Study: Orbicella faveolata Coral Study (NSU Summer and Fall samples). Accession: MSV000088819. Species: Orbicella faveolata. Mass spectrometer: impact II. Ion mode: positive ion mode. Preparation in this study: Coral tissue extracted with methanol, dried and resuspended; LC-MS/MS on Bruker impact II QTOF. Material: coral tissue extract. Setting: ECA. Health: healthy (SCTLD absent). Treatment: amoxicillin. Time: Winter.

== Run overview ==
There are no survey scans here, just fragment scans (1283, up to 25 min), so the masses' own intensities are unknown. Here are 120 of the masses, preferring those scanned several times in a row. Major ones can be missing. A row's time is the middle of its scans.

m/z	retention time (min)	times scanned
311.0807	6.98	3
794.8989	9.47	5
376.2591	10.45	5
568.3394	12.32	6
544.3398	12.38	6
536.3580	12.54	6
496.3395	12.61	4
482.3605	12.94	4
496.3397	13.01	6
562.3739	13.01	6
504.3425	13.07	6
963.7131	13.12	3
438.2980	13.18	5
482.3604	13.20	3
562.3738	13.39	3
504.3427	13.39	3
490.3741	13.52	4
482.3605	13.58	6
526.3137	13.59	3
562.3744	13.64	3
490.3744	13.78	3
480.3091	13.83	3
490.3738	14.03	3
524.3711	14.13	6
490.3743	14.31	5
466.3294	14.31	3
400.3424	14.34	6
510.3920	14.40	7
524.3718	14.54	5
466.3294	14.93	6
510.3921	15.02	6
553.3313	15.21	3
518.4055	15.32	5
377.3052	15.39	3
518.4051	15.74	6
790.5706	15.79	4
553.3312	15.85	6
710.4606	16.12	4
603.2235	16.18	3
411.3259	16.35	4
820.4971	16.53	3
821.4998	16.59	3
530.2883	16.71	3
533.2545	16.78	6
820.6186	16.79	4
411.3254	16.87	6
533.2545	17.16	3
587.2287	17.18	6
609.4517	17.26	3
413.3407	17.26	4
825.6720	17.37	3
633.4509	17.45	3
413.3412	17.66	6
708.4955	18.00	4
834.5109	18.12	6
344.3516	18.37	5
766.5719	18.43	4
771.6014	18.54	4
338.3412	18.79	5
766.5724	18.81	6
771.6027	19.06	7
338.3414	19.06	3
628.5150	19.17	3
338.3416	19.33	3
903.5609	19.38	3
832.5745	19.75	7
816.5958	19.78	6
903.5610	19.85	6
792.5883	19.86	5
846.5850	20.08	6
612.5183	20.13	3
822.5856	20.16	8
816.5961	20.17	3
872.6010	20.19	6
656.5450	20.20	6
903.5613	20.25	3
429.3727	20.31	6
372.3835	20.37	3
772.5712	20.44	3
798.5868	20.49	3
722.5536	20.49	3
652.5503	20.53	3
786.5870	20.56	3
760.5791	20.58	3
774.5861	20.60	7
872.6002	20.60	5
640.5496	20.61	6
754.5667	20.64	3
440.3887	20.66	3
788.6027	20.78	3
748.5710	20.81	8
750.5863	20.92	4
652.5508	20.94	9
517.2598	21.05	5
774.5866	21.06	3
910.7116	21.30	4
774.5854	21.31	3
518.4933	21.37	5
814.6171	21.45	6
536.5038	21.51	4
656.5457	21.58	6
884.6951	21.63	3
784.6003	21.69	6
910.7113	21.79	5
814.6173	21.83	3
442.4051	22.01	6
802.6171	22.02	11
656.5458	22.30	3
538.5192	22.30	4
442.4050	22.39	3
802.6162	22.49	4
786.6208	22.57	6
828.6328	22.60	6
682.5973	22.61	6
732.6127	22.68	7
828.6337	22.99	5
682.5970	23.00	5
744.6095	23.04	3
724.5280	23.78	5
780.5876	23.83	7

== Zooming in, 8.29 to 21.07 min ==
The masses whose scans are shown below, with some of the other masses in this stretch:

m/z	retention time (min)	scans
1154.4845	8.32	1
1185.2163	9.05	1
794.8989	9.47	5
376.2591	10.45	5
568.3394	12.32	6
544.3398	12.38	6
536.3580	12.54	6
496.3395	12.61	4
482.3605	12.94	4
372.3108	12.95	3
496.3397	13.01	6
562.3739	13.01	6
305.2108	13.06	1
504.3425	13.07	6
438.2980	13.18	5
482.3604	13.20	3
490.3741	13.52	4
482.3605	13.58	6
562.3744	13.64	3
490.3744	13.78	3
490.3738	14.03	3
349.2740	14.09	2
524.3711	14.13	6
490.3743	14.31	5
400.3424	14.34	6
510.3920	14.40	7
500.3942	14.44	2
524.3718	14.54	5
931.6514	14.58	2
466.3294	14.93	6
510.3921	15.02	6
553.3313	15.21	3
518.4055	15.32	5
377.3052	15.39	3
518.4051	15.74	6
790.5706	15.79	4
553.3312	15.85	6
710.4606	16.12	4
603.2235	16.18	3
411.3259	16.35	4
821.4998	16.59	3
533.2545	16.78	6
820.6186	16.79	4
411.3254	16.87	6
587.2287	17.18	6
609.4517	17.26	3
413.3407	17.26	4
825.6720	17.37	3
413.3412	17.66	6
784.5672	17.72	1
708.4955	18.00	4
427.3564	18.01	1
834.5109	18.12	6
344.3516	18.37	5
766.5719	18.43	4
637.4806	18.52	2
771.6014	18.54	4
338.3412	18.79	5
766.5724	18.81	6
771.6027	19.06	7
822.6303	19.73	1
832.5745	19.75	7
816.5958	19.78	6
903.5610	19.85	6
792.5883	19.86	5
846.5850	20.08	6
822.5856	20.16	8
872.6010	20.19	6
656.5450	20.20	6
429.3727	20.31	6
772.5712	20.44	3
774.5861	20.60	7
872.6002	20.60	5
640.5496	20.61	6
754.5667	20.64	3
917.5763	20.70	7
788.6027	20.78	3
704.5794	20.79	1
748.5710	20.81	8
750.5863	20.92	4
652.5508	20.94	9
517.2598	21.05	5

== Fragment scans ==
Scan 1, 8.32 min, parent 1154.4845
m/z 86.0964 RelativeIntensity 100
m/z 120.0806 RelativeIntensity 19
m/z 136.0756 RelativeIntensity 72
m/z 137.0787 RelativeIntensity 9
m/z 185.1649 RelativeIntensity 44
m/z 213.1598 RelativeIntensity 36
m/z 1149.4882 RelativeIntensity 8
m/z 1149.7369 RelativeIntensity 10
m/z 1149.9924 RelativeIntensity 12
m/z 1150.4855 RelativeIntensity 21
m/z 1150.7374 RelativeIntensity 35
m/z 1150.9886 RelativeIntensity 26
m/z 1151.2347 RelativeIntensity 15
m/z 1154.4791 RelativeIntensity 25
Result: Fragments with one fitting formula: 136.0756 C8H10NO+, 120.0806 C8H10N+, 86.0964 C5H12N+. Formula: undetermined. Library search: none.

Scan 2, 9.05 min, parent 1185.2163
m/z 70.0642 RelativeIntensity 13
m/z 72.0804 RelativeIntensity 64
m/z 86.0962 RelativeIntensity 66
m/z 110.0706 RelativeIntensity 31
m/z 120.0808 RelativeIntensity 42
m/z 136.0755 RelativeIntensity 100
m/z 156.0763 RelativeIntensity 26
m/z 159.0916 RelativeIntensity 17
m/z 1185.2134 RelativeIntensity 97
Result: Fragments with one fitting formula: 159.0916 C10H11N2+, 156.0763 C6H10N3O2+, 136.0755 C8H10NO+, 120.0808 C8H10N+, 86.0962 C5H12N+, 72.0804 C4H10N+. Formula: undetermined. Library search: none.

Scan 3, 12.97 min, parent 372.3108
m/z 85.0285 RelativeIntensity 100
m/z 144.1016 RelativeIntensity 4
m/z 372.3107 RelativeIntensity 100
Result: The ion is C21H42NO4+. (p = 0.94). Likely class: Fatty Acyls. This scan alone may not settle the call.
Annotated peaks: 372.3107 C21H42NO4+ (precursor) | 144.1016 C7H14NO2+ | 85.0285 C4H5O2+

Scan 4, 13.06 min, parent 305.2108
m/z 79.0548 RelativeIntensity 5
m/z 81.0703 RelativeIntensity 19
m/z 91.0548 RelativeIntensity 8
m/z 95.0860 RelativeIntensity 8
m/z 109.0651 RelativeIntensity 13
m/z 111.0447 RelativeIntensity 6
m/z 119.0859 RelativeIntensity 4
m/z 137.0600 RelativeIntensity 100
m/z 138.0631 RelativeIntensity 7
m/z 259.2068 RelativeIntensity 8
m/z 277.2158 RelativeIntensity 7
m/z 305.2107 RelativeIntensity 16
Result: The ion is C19H29O3+. (p = 0.98).
Annotated peaks: 305.2107 C19H29O3+ (precursor) | 277.2158 C18H29O2+ loss of CO | 137.0600 C8H9O2+ | 119.0859 C9H11+ | 111.0447 C6H7O2+ | 109.0651 C7H9O+ | 95.0860 C7H11+ | 91.0548 C7H7+ | 81.0703 C6H9+ | 79.0548 C6H7+

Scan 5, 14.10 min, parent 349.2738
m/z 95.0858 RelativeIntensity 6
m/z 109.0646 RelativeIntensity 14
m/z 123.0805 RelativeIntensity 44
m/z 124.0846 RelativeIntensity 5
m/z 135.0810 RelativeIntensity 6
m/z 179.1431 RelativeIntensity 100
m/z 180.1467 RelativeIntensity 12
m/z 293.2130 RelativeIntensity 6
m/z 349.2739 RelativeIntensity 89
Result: The ion is C22H37O3+. (p = 1.00).
Annotated peaks: 349.2739 C22H37O3+ (precursor) | 179.1431 C12H19O+ | 135.0810 C9H11O+ | 123.0805 C8H11O+ | 109.0646 C7H9O+ | 95.0858 C7H11+

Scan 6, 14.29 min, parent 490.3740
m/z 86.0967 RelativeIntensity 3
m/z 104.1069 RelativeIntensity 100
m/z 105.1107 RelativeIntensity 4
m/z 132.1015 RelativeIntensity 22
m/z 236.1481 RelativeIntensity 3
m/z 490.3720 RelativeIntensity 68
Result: Likely LDGCC 16:0, CCCCCCCCCCCCCCCC(=O)OCC(O)COC(OCC[N+](C)(C)C)C(=O)[O-] or a close isomer (C26H51NO7, [M+H]+). (p = 0.84).
Annotated peaks: 490.3720 C26H52NO7+ (precursor) | 132.1015 C6H14NO2+ | 104.1069 C5H14NO+

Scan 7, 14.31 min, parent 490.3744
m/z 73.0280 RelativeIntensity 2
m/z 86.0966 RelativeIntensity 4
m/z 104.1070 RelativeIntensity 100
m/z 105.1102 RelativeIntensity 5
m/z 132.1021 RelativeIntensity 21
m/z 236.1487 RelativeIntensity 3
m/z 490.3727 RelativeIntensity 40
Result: Likely LDGCC 16:0, CCCCCCCCCCCCCCCC(=O)OCC(O)COC(OCC[N+](C)(C)C)C(=O)[O-] or a close isomer (C26H51NO7, [M+H]+). (p = 0.84).
Annotated peaks: 490.3727 C26H52NO7+ (precursor) | 132.1021 C6H14NO2+ | 104.1070 C5H14NO+ | 86.0966 C5H12N+

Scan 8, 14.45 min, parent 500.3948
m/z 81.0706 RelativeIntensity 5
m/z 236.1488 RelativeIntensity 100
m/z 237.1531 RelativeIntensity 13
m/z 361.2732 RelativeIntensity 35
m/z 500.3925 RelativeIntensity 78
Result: C28H54NO6+; most likely C28H53NO6 as [M+H]+. No structure assigned. (p = 0.71). Likely class: Glycerolipids.
Annotated peaks: 500.3925 C28H54NO6+ (precursor) | 236.1488 C10H22NO5+ | 81.0706 C6H9+

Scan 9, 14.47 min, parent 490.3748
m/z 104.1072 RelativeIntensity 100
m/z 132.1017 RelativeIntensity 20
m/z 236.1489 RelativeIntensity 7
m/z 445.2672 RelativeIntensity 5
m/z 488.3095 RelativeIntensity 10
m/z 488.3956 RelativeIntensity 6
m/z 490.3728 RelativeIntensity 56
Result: Likely LDGCC 16:0, CCCCCCCCCCCCCCCC(=O)OCC(O)COC(OCC[N+](C)(C)C)C(=O)[O-] or a close isomer (C26H51NO7, [M+H]+). (p = 0.81).
Annotated peaks: 490.3728 C26H52NO7+ (precursor) | 236.1489 C10H22NO5+ | 132.1017 C6H14NO2+ | 104.1072 C5H14NO+

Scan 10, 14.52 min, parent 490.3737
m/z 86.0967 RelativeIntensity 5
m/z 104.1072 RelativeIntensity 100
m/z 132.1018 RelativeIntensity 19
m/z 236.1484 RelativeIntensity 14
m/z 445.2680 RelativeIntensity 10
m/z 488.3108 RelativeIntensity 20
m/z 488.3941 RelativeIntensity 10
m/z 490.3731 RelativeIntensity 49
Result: Likely LDGCC 16:0, CCCCCCCCCCCCCCCC(=O)OCC(O)COC(OCC[N+](C)(C)C)C(=O)[O-] or a close isomer (C26H51NO7, [M+H]+). (p = 0.81).
Annotated peaks: 490.3731 C26H52NO7+ (precursor) | 236.1484 C10H22NO5+ | 132.1018 C6H14NO2+ | 104.1072 C5H14NO+ | 86.0967 C5H12N+

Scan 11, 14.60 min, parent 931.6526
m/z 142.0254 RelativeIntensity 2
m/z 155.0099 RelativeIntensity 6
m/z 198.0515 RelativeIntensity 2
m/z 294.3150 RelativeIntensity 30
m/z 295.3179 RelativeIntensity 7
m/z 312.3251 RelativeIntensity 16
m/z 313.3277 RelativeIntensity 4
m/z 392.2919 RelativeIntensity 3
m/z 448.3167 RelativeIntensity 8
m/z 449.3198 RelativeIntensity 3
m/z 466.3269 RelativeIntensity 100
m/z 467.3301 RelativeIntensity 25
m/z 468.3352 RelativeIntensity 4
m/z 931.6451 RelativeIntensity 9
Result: Ion formula probably C46H97N2O12P2+.

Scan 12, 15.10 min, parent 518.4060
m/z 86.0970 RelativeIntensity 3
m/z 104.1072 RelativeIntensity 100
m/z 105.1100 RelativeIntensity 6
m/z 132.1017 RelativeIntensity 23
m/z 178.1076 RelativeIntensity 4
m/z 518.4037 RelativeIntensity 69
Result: Tentatively LDGCC 18:0, CCCCCCCCCCCCCCCCCC(=O)OCC(O)COC(OCC[N+](C)(C)C)C(=O)[O-] or a related isomer (C28H55NO7, [M+H]+). (p = 0.63).
Annotated peaks: 518.4037 C28H56NO7+ (precursor) | 178.1076 C7H16NO4+ | 132.1017 C6H14NO2+ | 104.1072 C5H14NO+

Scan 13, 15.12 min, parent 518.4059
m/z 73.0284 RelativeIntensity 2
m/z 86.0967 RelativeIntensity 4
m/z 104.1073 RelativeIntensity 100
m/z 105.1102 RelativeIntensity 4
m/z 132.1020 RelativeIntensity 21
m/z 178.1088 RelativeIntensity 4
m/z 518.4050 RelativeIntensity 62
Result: Tentatively LDGCC 18:0, CCCCCCCCCCCCCCCCCC(=O)OCC(O)COC(OCC[N+](C)(C)C)C(=O)[O-] or a related isomer (C28H55NO7, [M+H]+). (p = 0.61).
Annotated peaks: 518.4050 C28H56NO7+ (precursor) | 132.1020 C6H14NO2+ | 104.1073 C5H14NO+ | 86.0967 C5H12N+

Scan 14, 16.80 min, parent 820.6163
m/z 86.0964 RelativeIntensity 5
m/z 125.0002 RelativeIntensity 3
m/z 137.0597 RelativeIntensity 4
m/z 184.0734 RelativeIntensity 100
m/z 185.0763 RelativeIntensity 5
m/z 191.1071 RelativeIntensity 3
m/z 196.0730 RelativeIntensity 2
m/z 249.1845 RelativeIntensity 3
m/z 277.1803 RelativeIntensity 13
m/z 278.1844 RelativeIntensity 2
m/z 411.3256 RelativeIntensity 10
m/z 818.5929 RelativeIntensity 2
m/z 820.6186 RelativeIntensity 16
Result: C48H87NO7P+; most likely C48H86NO7P as [M+H]+. No structure assigned. (p = 0.91). Likely class: Glycerophospholipids.
Annotated peaks: 820.6186 C48H87NO7P+ (precursor) | 411.3256 C28H43O2+ | 277.1803 C17H25O3+ | 86.0964 C5H12N+

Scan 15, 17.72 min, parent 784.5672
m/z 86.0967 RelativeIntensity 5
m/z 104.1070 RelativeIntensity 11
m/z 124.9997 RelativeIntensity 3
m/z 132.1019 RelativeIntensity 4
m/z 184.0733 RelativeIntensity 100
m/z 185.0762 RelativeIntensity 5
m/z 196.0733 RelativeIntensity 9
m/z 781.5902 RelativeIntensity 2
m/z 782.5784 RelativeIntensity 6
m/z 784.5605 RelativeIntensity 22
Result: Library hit: CCCCCC=CCC=CCC=CCC=CCCCC(=O)SC(COCCCCCCCCCCCCCCCC)COP(=O)([O-])OCC[N+](C)(C)C; C44H82NO6PS; [M+H]+. Chain isomers are possible.
Annotated peaks: 784.5605 C44H83NO6PS+ (precursor) | 124.9997 C2H6O4P+ | 104.1070 C5H14NO+ | 86.0967 C5H12N+

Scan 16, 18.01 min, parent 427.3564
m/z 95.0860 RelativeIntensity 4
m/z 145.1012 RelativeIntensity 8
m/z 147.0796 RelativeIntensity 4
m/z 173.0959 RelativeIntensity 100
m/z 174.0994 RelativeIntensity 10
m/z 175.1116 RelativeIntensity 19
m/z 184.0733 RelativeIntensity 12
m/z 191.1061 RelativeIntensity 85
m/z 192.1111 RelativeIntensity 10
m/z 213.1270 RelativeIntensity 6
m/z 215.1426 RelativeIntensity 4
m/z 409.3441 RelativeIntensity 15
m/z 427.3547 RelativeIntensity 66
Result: C29H47O2+; most likely C29H46O2 as [M+H]+. No structure assigned. (p = 0.97). Likely class: Steroids and steroid derivatives.
Possible structures for C29H46O2 [M+H]+ (probability): 0.31 CCC(CCC(C)C1CCC2C3=C(CCC21C)C1(C)CCC(O)CC1=CC3=O)C(C)C | 0.69 other
Annotated peaks: 427.3547 C29H47O2+ (precursor) | 215.1426 C15H19O+ | 213.1270 C15H17O+ | 191.1061 C12H15O2+ | 175.1116 C12H15O+ | 173.0959 C12H13O+ | 147.0796 C10H11O+ | 145.1012 C11H13+ | 95.0860 C7H11+

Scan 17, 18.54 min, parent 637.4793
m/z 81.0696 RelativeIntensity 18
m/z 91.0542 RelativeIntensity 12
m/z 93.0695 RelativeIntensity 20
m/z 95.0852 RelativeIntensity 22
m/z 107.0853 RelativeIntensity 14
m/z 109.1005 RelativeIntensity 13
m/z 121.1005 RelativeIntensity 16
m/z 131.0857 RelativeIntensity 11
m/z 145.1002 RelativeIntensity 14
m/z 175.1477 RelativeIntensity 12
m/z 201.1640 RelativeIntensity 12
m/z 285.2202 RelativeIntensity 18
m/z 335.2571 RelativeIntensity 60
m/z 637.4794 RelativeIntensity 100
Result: C41H65O5+; most likely C41H64O5 as [M+H]+. No structure assigned. (p = 0.91). Likely class: Glycerolipids.
Annotated peaks: 637.4794 C41H65O5+ (precursor) | 335.2571 C21H35O3+ | 285.2202 C20H29O+ | 201.1640 C15H21+ | 175.1477 C13H19+ | 145.1002 C11H13+ | 131.0857 C10H11+ | 121.1005 C9H13+ | 109.1005 C8H13+ | 107.0853 C8H11+ | 95.0852 C7H11+ | 93.0695 C7H9+ | 91.0542 C7H7+ | 81.0696 C6H9+

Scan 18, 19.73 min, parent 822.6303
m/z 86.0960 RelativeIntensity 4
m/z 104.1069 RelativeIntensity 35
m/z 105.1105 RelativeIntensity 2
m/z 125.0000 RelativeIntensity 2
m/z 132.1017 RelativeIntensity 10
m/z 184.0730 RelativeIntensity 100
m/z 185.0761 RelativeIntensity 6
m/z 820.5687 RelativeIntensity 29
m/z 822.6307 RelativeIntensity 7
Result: Fragments with one fitting formula: 132.1017 C6H14NO2+, 104.1069 C5H14NO+. Formula: undetermined. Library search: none.

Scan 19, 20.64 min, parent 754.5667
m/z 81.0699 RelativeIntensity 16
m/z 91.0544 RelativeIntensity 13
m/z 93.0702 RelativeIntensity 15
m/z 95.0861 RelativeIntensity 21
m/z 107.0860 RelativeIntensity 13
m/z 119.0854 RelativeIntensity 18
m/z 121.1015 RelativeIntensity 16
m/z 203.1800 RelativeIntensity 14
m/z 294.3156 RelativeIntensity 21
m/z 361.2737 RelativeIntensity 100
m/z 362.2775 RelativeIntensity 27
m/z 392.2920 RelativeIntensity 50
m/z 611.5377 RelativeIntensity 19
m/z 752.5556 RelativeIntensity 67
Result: Ion formula probably C43H79NO7P+. What was isolated is the M+2 isotope of that ion. (p = 0.78)

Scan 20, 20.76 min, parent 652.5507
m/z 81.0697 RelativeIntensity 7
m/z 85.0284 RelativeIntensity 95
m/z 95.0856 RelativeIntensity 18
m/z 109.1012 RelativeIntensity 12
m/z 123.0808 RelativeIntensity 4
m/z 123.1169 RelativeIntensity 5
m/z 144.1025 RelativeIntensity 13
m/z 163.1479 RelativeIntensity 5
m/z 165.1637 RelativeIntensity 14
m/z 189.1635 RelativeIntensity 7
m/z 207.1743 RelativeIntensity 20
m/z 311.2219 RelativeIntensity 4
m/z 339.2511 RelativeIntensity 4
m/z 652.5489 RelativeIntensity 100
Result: C39H74NO6+; most likely C39H74NO6 as [M]+. No structure assigned. This scan alone may not settle the call. (p = 0.75).
Annotated peaks: 652.5489 C39H74NO6+ (precursor) | 207.1743 C14H23O+ | 189.1635 C14H21+ | 165.1637 C12H21+ | 163.1479 C12H19+ | 144.1025 C7H14NO2+ | 123.1169 C9H15+ | 123.0808 C8H11O+ | 109.1012 C8H13+ | 95.0856 C7H11+ | 85.0284 C4H5O2+ | 81.0697 C6H9+

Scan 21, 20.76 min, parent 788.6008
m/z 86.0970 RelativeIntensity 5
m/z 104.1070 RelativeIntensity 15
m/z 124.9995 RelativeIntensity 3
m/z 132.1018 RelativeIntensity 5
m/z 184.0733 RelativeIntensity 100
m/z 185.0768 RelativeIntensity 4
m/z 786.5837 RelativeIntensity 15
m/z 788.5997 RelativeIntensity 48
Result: Fragments with one fitting formula: 132.1018 C6H14NO2+, 104.1070 C5H14NO+, 86.0970 C5H12N+. Formula: undetermined. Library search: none.

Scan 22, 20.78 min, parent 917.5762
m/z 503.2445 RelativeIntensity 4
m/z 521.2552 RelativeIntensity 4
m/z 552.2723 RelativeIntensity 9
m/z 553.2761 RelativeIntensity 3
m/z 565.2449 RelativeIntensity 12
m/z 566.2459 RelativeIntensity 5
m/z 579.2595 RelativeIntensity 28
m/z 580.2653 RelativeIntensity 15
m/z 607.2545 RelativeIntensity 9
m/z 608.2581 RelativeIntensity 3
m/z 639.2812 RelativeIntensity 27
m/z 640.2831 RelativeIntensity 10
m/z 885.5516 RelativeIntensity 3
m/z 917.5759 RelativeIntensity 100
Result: Ion formula probably C56H77N4O7+. (p = 0.63).
Possible structures for C56H76N4O7 [M+H]+ (probability): 0.50 C=Cc1c(C)c2cc3nc(c4c5nc(cc6[nH]c(cc1[nH]2)c(C)c6CC)C(C)=C5C(=O)OC4(OC)C(=O)OC)C(CCC(=O)OCC=C(C)CCCC(C)CCCC(C)CCCC(C)C)C3C | 0.50 other
Annotated peaks: 917.5759 C56H77N4O7+ (precursor) | 885.5516 C55H73N4O6+ loss of CH4O | 639.2812 C36H39N4O7+ | 607.2545 C35H35N4O6+ | 579.2595 C34H35N4O5+ | 565.2449 C33H33N4O5+

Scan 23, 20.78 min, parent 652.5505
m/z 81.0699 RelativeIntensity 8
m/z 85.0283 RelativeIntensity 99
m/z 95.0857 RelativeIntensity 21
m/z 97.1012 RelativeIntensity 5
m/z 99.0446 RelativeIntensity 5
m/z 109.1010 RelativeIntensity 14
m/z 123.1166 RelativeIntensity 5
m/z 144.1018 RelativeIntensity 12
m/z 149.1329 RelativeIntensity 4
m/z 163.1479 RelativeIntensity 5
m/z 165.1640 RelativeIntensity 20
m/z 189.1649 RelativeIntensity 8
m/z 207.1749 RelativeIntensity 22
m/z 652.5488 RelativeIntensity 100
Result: C39H74NO6+; most likely C39H74NO6 as [M]+. No structure assigned. This scan alone may not settle the call. (p = 0.74).
Annotated peaks: 652.5488 C39H74NO6+ (precursor) | 207.1749 C14H23O+ | 165.1640 C12H21+ | 163.1479 C12H19+ | 149.1329 C11H17+ | 144.1018 C7H14NO2+ | 123.1166 C9H15+ | 109.1010 C8H13+ | 99.0446 C5H7O2+ | 97.1012 C7H13+ | 95.0857 C7H11+ | 85.0283 C4H5O2+ | 81.0699 C6H9+

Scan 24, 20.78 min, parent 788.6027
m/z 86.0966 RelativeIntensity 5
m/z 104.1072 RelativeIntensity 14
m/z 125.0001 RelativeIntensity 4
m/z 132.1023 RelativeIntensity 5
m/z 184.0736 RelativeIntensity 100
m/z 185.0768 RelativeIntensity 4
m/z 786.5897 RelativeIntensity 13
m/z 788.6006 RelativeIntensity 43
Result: Fragments with one fitting formula: 104.1072 C5H14NO+, 86.0966 C5H12N+. Formula: undetermined. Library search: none.

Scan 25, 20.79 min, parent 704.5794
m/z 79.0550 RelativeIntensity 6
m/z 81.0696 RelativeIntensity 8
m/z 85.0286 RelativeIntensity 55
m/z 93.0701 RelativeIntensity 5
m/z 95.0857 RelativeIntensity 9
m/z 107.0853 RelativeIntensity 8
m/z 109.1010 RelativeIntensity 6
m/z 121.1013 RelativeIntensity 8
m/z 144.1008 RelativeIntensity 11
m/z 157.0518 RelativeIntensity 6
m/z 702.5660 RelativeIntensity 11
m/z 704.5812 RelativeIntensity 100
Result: Fragments with one fitting formula: 121.1013 C9H13+, 109.1010 C8H13+, 107.0853 C8H11+, 95.0857 C7H11+, 93.0701 C7H9+, 85.0286 C4H5O2+, 81.0696 C6H9+. Formula: undetermined. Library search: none.

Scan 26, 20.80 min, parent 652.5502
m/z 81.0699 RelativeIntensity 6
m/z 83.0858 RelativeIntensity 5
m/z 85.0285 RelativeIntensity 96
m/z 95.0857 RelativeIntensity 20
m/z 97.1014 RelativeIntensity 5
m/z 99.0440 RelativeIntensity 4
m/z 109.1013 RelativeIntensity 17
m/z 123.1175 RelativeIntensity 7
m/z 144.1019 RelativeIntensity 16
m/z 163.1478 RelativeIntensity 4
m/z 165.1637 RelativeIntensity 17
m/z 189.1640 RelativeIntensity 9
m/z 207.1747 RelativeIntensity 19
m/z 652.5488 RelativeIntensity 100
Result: C39H74NO6+; most likely C39H74NO6 as [M]+. No structure assigned. This scan alone may not settle the call. (p = 0.74).
Annotated peaks: 652.5488 C39H74NO6+ (precursor) | 207.1747 C14H23O+ | 189.1640 C14H21+ | 165.1637 C12H21+ | 163.1478 C12H19+ | 144.1019 C7H14NO2+ | 123.1175 C9H15+ | 109.1013 C8H13+ | 99.0440 C5H7O2+ | 97.1014 C7H13+ | 95.0857 C7H11+ | 85.0285 C4H5O2+ | 83.0858 C6H11+ | 81.0699 C6H9+

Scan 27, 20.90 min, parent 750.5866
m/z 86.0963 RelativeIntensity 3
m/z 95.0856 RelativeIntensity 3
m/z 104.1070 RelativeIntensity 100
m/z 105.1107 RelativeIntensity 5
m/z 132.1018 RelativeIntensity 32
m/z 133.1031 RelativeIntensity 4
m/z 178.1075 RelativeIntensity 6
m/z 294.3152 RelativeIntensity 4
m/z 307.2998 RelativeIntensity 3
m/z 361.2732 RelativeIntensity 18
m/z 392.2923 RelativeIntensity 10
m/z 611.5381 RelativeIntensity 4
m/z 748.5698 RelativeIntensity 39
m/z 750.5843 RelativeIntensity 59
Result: C44H80NO8+; most likely C44H79NO8 as [M+H]+. No structure assigned. (p = 0.83). Likely class: Glycerolipids.
Annotated peaks: 750.5843 C44H80NO8+ (precursor) | 611.5381 C41H71O3+ | 392.2923 C24H40O4+• | 361.2732 C23H37O3+ | 178.1075 C7H16NO4+ | 132.1018 C6H14NO2+ | 104.1070 C5H14NO+

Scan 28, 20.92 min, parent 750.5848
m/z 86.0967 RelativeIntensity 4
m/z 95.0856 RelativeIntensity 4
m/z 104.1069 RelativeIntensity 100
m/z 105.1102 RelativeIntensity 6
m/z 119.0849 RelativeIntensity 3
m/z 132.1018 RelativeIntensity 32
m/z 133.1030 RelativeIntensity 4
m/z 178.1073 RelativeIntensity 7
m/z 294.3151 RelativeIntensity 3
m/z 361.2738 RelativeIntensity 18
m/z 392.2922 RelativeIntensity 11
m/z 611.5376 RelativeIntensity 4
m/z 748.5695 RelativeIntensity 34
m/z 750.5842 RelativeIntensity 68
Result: C44H80NO8+; most likely C44H79NO8 as [M+H]+. No structure assigned. (p = 0.83). Likely class: Glycerolipids.
Annotated peaks: 750.5842 C44H80NO8+ (precursor) | 611.5376 C41H71O3+ | 392.2922 C24H40O4+• | 361.2738 C23H37O3+ | 178.1073 C7H16NO4+ | 132.1018 C6H14NO2+ | 104.1069 C5H14NO+ | 86.0967 C5H12N+

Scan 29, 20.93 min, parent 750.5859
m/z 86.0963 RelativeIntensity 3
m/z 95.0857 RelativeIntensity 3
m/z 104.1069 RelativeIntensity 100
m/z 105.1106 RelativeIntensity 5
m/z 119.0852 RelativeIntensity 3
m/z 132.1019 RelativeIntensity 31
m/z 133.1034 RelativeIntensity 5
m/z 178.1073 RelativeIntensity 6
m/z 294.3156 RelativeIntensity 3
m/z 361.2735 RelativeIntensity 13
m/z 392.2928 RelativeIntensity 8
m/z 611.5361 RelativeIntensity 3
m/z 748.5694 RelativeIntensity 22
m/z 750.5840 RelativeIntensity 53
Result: C44H80NO8+; most likely C44H79NO8 as [M+H]+. No structure assigned. (p = 0.83). Likely class: Glycerolipids.
Annotated peaks: 750.5840 C44H80NO8+ (precursor) | 361.2735 C23H37O3+ | 178.1073 C7H16NO4+ | 132.1019 C6H14NO2+ | 104.1069 C5H14NO+

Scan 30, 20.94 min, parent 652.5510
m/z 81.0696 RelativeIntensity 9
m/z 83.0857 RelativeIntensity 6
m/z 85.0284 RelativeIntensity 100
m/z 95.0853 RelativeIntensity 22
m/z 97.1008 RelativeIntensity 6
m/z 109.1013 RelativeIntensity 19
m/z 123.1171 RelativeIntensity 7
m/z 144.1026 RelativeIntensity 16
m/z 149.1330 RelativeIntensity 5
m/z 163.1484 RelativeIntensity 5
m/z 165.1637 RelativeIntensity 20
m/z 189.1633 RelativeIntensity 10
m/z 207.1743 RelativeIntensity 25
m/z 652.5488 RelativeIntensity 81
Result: C39H74NO6+; most likely C39H74NO6 as [M]+. No structure assigned. This scan alone may not settle the call. (p = 0.72).
Annotated peaks: 652.5488 C39H74NO6+ (precursor) | 207.1743 C14H23O+ | 189.1633 C14H21+ | 165.1637 C12H21+ | 163.1484 C12H19+ | 149.1330 C11H17+ | 144.1026 C7H14NO2+ | 123.1171 C9H15+ | 109.1013 C8H13+ | 97.1008 C7H13+ | 95.0853 C7H11+ | 85.0284 C4H5O2+ | 83.0857 C6H11+ | 81.0696 C6H9+

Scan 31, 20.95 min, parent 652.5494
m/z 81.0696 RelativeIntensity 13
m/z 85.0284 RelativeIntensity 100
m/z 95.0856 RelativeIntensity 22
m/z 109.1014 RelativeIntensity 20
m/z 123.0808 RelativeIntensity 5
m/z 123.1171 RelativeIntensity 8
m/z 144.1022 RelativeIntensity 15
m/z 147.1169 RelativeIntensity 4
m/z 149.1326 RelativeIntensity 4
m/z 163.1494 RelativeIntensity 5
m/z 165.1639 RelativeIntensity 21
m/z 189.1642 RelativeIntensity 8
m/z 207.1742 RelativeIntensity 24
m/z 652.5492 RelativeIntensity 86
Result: Ion formula probably C39H74NO6+. This scan alone may not settle the call. (p = 0.58).
Annotated peaks: 652.5492 C39H74NO6+ (precursor) | 207.1742 C14H23O+ | 189.1642 C14H21+ | 165.1639 C12H21+ | 149.1326 C11H17+ | 147.1169 C11H15+ | 144.1022 C7H14NO2+ | 123.1171 C9H15+ | 123.0808 C8H11O+ | 109.1014 C8H13+ | 95.0856 C7H11+ | 85.0284 C4H5O2+ | 81.0696 C6H9+

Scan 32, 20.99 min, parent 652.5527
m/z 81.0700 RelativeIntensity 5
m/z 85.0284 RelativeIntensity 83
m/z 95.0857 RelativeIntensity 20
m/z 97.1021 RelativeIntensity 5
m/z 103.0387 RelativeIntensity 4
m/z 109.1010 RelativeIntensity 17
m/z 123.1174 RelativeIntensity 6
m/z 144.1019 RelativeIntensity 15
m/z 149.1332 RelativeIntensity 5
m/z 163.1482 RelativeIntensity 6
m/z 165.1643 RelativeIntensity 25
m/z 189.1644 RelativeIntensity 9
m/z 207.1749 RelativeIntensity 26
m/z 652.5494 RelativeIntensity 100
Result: Fragments with one fitting formula: 165.1643 C12H21+, 163.1482 C12H19+, 144.1019 C7H14NO2+, 123.1174 C9H15+, 109.1010 C8H13+, 95.0857 C7H11+, 85.0284 C4H5O2+, 81.0700 C6H9+. Formula candidates: C39H74NO6+, score 0.45. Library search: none.

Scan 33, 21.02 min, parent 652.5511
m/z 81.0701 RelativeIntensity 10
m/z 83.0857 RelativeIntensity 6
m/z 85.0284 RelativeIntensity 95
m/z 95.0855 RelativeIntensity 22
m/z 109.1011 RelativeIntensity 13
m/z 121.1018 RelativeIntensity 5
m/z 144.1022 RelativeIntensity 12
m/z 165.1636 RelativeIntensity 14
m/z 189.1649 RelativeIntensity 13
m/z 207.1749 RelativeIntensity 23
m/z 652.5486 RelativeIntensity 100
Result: Ion formula probably C39H74NO6+. This scan alone may not settle the call. (p = 0.74).
Annotated peaks: 652.5486 C39H74NO6+ (precursor) | 207.1749 C14H23O+ | 165.1636 C12H21+ | 144.1022 C7H14NO2+ | 121.1018 C9H13+ | 109.1011 C8H13+ | 95.0855 C7H11+ | 85.0284 C4H5O2+ | 83.0857 C6H11+ | 81.0701 C6H9+

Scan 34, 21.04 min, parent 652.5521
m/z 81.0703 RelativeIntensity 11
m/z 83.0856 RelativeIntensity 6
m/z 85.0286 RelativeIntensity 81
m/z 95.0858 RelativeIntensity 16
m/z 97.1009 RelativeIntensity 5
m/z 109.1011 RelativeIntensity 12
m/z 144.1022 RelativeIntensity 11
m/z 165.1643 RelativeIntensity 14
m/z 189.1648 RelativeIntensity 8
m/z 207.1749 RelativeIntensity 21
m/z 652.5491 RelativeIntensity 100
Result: Formula candidates: C39H74NO6+, score 0.54. If C39H74NO6+: fragment formulas: 207.1749 C14H23O+, 165.1643 C12H21+, 109.1011 C8H13+, 97.1009 C7H13+, 95.0858 C7H11+, 85.0286 C4H5O2+, 83.0856 C6H11+, 81.0703 C6H9+. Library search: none.

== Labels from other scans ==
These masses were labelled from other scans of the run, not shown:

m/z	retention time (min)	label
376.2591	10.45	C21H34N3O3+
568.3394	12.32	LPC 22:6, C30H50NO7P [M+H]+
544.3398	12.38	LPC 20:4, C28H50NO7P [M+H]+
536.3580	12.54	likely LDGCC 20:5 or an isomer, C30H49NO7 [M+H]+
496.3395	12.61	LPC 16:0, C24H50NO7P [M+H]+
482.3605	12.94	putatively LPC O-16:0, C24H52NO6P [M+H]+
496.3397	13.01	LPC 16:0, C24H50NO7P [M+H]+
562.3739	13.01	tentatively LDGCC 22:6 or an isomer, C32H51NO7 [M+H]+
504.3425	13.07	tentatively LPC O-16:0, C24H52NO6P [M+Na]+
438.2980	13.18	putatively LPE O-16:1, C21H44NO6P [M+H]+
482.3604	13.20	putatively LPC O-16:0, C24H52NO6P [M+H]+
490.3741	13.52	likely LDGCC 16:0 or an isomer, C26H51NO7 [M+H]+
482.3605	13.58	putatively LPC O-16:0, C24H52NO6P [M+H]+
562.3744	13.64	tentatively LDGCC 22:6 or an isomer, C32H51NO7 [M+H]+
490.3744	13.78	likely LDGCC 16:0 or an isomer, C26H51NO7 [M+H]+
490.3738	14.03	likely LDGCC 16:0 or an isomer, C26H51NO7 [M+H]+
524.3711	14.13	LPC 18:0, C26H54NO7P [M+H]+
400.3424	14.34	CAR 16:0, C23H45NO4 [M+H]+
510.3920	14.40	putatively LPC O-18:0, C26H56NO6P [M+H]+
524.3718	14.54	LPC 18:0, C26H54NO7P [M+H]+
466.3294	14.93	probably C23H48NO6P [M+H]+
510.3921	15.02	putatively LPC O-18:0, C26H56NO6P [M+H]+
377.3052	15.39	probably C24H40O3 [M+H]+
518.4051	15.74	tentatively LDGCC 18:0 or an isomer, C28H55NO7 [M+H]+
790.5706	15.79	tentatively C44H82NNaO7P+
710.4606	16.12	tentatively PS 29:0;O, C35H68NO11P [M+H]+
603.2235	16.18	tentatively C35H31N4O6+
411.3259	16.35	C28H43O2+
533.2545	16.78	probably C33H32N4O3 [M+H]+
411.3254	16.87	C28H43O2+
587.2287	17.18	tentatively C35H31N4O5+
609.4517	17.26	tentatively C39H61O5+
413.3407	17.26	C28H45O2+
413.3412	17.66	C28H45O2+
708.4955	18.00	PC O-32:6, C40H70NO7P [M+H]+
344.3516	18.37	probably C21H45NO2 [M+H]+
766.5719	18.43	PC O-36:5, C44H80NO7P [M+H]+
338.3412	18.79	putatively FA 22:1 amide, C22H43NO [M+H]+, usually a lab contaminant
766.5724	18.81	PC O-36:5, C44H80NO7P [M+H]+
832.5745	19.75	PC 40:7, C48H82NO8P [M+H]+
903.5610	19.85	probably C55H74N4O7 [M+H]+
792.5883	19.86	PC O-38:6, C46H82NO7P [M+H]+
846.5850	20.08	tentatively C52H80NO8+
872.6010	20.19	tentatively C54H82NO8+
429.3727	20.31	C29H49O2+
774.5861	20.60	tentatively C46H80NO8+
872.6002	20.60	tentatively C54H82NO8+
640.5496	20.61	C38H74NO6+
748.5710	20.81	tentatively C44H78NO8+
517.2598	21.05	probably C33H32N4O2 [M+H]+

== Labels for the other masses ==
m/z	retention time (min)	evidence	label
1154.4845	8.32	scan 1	unassigned
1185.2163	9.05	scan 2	unassigned
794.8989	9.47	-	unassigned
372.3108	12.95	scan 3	probably C21H42NO4+
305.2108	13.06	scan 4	C19H29O3+
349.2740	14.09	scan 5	C22H37O3+
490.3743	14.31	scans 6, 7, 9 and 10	likely LDGCC 16:0 or an isomer, C26H51NO7 [M+H]+
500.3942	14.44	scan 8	probably C28H53NO6 [M+H]+
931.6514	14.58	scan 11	tentatively C46H97N2O12P2+
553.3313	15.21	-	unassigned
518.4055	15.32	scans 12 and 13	tentatively LDGCC 18:0 or an isomer, C28H55NO7 [M+H]+
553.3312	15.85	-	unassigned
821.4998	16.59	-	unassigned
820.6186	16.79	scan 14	probably C48H86NO7P [M+H]+
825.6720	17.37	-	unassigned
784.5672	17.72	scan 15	putatively CCCCCC=CCC=CCC=CCC=CCCCC(=O)SC(COCCCCCCCCCCCCCCCC)COP(=O)([O-])OCC[N+](C)(C)C or an isomer, C44H82NO6PS [M+H]+
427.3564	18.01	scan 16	probably C29H46O2 [M+H]+
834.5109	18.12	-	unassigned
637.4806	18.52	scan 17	probably C41H64O5 [M+H]+
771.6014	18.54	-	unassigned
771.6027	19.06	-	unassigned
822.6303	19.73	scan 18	unassigned
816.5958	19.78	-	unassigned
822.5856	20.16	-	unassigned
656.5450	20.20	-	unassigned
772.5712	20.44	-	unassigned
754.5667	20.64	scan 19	perhaps an isotope peak of C43H79NO7P+
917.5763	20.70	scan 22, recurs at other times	tentatively C56H77N4O7+ (perhaps background, or a peak's tail)
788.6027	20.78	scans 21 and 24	unassigned
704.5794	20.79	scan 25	unassigned
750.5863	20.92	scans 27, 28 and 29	probably C44H79NO8 [M+H]+
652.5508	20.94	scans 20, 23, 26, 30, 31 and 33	probably C39H74NO6 [M]+